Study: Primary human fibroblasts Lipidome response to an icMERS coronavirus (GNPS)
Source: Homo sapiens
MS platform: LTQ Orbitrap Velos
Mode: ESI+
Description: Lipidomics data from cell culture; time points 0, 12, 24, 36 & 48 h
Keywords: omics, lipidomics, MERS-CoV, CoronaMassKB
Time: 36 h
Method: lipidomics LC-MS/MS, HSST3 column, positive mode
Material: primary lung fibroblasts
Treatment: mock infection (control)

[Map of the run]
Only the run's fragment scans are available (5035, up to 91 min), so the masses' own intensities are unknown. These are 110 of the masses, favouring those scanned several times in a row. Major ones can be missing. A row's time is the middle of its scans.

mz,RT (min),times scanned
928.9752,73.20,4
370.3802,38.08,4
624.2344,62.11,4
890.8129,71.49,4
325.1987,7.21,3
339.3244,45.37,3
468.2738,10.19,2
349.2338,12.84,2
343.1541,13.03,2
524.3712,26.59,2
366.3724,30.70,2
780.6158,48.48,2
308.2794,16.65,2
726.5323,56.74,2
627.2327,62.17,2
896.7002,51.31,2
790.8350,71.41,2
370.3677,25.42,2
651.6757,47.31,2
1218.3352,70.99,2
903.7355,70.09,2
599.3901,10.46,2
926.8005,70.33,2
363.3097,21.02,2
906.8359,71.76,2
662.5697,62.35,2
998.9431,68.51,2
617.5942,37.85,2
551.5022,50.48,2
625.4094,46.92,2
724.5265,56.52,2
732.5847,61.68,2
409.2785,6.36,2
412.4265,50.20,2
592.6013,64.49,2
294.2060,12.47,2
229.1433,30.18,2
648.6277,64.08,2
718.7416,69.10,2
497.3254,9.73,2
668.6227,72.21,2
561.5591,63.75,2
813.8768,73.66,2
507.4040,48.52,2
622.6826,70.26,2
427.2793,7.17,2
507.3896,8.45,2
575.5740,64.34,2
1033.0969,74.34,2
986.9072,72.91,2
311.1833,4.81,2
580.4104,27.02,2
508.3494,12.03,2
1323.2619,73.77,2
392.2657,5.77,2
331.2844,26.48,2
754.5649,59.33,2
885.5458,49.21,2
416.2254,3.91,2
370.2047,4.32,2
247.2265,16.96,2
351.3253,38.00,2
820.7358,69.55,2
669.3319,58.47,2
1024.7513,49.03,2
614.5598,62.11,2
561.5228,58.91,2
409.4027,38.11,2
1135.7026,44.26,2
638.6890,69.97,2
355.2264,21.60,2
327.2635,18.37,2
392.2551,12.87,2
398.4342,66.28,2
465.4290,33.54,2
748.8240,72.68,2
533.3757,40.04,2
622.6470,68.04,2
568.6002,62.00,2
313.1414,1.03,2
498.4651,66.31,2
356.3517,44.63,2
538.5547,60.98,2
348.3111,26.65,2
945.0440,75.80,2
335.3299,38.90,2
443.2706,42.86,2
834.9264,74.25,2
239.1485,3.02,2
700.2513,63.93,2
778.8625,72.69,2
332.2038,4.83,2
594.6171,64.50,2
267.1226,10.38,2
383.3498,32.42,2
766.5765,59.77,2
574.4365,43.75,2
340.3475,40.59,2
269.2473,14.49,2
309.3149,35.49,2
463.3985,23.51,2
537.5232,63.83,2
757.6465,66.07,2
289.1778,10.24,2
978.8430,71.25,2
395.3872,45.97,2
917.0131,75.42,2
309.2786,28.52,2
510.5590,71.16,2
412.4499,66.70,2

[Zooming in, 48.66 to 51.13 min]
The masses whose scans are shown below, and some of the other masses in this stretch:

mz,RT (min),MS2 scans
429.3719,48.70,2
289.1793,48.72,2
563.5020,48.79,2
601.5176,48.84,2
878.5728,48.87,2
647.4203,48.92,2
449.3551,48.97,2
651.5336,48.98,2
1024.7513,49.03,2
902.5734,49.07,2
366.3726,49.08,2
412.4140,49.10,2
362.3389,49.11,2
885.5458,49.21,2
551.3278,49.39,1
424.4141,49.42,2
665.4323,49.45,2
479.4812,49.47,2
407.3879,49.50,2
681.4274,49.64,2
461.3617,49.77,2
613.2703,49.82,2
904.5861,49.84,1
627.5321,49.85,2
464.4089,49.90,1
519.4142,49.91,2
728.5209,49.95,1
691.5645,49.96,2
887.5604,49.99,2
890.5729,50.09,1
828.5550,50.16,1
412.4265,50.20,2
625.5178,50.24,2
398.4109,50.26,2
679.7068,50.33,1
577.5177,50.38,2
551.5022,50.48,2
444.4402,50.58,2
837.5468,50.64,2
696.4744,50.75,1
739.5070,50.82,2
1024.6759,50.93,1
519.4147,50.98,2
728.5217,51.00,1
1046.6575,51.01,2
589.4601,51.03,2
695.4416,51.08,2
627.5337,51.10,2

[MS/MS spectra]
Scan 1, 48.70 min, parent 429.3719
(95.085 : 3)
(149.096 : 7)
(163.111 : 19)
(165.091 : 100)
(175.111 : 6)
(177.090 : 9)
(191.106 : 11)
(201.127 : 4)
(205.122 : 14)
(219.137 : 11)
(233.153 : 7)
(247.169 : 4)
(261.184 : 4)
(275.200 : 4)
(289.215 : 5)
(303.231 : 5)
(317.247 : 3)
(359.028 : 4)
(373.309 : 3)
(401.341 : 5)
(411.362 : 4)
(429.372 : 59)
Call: Fragments: 205.122 C13H17O2+, 191.106 C12H15O2+, 165.091 C10H13O2+, 163.111 C11H15O+. The ion is C29H49O2+. Class: Prenol lipids.

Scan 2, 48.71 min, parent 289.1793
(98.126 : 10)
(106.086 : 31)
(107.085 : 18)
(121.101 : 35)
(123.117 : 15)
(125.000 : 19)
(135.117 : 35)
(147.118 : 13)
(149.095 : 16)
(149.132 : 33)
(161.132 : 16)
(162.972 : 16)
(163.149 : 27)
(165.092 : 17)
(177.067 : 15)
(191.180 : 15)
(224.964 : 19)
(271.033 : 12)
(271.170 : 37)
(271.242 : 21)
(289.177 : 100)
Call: Assigned ions: 271.170 C18H23O2+, 135.117 C10H15+, 121.101 C9H13+. The ion is C18H25O3+.
Candidates for C18H24O3 [M+H]+, with the chance of each:
13% Psoracorylifol C, C=CC1(C)CCC2(C(C)C)OC(c3ccc(O)cc3)C1O2
4% 7alpha-hydroxy-17beta-estradiol, CC12CCC3c4ccc(O)cc4CC(O)C3C1CCC2O
3% 5-[(3,5-dimethyl-1-adamantyl)oxy]benzene-1,3-diol, CC12CC3CC(C)(C1)CC(Oc1cc(O)cc(O)c1)(C3)C2
80% something else

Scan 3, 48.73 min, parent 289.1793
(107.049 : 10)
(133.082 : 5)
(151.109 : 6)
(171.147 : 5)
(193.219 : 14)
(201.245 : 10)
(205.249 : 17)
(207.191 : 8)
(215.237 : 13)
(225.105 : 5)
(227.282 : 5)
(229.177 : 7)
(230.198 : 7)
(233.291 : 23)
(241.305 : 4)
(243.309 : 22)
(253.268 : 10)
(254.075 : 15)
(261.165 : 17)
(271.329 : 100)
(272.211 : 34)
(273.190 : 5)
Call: Ion formula probably C18H25O3+. A better scan would help confirm this. Much of the strong signal is not assigned to this ion.

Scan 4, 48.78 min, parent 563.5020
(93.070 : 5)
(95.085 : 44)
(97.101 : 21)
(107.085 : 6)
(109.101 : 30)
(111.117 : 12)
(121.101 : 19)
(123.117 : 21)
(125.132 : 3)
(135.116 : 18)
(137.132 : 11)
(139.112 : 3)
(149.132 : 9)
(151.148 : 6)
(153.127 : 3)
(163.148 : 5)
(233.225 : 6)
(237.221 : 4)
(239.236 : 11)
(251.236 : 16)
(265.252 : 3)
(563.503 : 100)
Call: Ion formula probably C36H67O4+.

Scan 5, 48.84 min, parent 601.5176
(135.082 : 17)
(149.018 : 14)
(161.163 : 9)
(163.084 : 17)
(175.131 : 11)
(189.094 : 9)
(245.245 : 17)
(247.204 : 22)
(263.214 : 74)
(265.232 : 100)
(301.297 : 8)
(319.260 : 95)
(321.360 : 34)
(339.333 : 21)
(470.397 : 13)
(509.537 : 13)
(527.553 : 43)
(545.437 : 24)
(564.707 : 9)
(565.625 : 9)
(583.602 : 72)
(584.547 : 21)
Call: Ion formula probably C39H69O4+.

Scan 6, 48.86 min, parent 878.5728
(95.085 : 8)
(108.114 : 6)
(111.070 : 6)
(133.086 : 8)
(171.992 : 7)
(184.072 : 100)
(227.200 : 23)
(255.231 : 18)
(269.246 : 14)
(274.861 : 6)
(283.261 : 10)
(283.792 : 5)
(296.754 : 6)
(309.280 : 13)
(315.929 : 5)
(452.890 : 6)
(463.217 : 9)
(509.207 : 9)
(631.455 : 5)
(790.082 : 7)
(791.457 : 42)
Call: Fragments are those of a phosphatidylcholine. Mass fits PC 44:12, C52H80NO8P, as [M+H]+.

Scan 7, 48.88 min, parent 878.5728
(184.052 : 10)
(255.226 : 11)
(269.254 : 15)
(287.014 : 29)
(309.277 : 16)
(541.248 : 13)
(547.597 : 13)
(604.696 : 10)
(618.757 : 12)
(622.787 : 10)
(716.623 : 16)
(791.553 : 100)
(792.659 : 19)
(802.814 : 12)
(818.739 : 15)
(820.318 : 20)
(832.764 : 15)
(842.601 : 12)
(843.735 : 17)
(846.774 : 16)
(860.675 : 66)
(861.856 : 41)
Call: Ion formula probably C45H85NO13P+. Much of the strong signal is not assigned to this ion.

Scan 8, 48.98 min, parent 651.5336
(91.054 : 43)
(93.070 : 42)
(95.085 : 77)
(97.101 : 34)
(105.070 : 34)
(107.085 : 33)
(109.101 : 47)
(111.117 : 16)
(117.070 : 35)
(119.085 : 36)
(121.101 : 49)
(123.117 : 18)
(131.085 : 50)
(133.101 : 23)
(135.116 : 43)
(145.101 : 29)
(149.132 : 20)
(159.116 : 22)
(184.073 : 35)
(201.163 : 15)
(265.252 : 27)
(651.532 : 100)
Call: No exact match. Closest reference: DG 36:6 ([M+H-H2O]+ 595.4721), shifted by +56.0626 (+C4H8). 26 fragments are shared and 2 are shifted. That gives C43H71O4+. The scaffold is a hypothesis.

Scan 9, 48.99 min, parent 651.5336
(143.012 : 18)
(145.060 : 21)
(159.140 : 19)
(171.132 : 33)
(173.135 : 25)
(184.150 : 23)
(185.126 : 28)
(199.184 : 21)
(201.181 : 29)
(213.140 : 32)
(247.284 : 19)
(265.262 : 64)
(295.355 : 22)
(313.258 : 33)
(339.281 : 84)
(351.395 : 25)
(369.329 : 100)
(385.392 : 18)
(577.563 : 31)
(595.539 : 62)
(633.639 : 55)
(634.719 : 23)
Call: Ion formula probably C43H71O4+. A better scan would help confirm this.

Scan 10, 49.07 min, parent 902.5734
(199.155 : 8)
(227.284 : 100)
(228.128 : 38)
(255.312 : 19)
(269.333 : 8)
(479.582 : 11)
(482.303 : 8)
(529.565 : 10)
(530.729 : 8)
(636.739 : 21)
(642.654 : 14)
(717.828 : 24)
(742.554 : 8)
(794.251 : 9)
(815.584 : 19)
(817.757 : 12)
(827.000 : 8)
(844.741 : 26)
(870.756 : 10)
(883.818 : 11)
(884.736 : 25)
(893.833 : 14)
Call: Ion formula probably C47H85NO13P+.

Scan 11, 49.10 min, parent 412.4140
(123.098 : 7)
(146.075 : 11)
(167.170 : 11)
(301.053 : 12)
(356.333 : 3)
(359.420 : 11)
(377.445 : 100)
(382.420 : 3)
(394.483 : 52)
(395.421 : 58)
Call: Ion formula probably C26H54NO2+. Much of the strong signal is not assigned to this ion.

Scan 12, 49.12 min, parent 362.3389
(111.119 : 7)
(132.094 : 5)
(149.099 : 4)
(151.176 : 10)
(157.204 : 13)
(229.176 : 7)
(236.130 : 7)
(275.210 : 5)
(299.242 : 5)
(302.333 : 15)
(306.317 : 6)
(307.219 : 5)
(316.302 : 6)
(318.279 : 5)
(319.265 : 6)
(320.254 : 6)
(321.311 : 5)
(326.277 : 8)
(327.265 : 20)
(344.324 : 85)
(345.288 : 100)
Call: Ion formula probably C24H44NO+. A better scan would help confirm this.

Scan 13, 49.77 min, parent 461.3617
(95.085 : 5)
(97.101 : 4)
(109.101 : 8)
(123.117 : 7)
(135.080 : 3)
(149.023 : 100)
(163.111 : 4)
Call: The ion is C29H49O4+. Class: Benzene and substituted derivatives.

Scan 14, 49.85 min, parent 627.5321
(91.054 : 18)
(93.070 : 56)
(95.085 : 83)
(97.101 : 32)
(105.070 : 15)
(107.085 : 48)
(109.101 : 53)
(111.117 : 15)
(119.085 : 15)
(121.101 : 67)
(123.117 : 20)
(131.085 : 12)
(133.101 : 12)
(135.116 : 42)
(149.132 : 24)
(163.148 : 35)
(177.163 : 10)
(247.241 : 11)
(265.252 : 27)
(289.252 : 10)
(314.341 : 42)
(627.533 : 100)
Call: Assigned product ions: 121.101 C9H13+, 109.101 C8H13+, 95.085 C7H11+, 93.070 C7H9+. Ion C41H71O4+, likely [M+H-H2O]+ of C41H72O5; structure open. Class: Glycerolipids.

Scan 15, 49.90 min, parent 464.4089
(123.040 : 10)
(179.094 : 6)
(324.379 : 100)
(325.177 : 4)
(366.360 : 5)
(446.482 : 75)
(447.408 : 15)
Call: The ion is C29H54NO3+. A better scan would help confirm this. Much of the strong signal is not assigned to this ion.

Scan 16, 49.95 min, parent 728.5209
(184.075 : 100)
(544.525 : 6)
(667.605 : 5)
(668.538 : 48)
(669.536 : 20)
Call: [M+H]+ of PC 32:3, C40H74NO8P (rule-based lipid annotation).

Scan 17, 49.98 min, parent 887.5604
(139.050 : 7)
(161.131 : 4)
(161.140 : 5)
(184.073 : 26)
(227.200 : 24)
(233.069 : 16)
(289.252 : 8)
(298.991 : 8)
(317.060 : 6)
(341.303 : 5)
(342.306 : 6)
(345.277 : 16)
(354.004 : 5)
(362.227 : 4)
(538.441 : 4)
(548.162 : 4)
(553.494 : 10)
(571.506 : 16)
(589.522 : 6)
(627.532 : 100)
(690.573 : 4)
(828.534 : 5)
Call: Ion C47H84O13P+, likely [M+H]+ of C47H83O13P; structure open. Class: Glycerophospholipids.

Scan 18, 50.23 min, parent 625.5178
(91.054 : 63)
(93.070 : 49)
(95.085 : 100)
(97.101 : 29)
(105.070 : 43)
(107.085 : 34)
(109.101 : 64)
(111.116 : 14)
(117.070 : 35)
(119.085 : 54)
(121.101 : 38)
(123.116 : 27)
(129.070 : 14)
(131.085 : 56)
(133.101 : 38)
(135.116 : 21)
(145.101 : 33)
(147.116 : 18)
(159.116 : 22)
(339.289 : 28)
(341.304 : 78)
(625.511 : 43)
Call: Ion C41H69O4+, likely [M+H-H2O]+ of C41H70O5; structure open. Class: Glycerolipids.

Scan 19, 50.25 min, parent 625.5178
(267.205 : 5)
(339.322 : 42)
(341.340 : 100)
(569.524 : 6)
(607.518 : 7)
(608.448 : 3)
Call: The ion is C39H70NaO4+. This ion alone may not settle the call.

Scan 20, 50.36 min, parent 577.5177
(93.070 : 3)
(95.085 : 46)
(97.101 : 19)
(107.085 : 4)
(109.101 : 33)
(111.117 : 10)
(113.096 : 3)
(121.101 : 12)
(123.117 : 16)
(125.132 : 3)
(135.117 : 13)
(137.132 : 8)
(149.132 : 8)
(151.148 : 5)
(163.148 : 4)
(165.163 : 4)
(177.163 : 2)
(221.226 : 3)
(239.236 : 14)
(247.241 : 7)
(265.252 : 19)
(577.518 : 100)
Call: The ion is C37H69O4+. Class: Glycerolipids.

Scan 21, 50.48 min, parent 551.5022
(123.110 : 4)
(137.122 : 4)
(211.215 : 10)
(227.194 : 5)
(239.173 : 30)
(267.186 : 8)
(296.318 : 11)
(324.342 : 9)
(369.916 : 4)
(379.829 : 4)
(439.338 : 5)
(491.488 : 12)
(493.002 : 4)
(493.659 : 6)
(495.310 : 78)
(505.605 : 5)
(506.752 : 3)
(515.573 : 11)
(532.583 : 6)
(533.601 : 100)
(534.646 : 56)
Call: The ion is C35H67O4+. A better scan would help confirm this.

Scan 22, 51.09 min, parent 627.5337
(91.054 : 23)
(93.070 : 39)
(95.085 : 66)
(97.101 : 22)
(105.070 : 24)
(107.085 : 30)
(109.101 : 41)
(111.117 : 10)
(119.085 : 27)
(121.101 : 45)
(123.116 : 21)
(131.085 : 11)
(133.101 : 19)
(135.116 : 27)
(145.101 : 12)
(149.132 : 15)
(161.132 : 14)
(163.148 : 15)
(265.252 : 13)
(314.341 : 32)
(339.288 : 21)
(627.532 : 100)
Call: Ion C41H71O4+, likely [M+H-H2O]+ of C41H72O5; structure open. Class: Glycerolipids.

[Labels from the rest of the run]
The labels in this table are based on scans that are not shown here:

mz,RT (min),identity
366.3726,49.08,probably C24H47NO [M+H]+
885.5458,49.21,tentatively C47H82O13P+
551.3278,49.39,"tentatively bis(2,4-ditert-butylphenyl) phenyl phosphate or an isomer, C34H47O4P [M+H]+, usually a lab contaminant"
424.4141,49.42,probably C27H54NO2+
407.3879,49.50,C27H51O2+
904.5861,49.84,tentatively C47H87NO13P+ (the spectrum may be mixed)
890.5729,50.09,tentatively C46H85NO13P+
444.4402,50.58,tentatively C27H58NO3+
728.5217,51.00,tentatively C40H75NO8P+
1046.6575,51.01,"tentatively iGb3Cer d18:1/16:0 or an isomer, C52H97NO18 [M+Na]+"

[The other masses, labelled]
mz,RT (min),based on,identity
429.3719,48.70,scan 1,C29H49O2+
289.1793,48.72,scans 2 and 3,C18H25O3+
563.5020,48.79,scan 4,tentatively C36H67O4+
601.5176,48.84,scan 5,tentatively C39H69O4+
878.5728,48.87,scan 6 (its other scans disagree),"PC 44:12, C52H80NO8P [M+H]+"
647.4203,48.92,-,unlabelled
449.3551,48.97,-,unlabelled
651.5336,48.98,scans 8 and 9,C43H71O4+
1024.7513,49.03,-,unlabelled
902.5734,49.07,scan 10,tentatively C47H85NO13P+
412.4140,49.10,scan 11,tentatively C26H54NO2+ (the spectrum may be mixed)
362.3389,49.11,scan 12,tentatively C24H44NO+
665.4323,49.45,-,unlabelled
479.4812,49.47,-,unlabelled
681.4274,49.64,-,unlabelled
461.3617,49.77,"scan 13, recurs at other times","C29H49O4+ (perhaps background, or a peak's tail)"
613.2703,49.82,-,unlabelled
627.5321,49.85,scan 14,probably C41H72O5 [M+H-H2O]+
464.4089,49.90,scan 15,probably C29H54NO3+ (the spectrum may be mixed)
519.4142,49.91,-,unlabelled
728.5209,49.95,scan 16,"PC 32:3, C40H74NO8P [M+H]+"
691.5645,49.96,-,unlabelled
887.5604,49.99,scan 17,probably C47H83O13P [M+H]+
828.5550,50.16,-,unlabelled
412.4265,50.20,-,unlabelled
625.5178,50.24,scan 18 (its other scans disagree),probably C41H70O5 [M+H-H2O]+
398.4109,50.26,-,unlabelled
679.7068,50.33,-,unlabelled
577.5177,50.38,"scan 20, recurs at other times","C37H69O4+ (perhaps background, or a peak's tail)"
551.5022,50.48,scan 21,probably C35H67O4+
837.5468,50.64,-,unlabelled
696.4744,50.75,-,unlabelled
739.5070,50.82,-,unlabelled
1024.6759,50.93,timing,probably [M+H]+ of the molecule that gives 1046.6575 (tentatively iGb3Cer d18:1/16:0 or an isomer)
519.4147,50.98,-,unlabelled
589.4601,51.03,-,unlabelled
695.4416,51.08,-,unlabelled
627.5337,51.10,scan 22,probably C41H72O5 [M+H-H2O]+

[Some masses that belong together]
- At 51.01 min, 2 masses probably come from one molecule, tentatively iGb3Cer d18:1/16:0 or an isomer (C52H97NO18): 1046.6575 [M+Na]+ and 1024.6759 [M+H]+.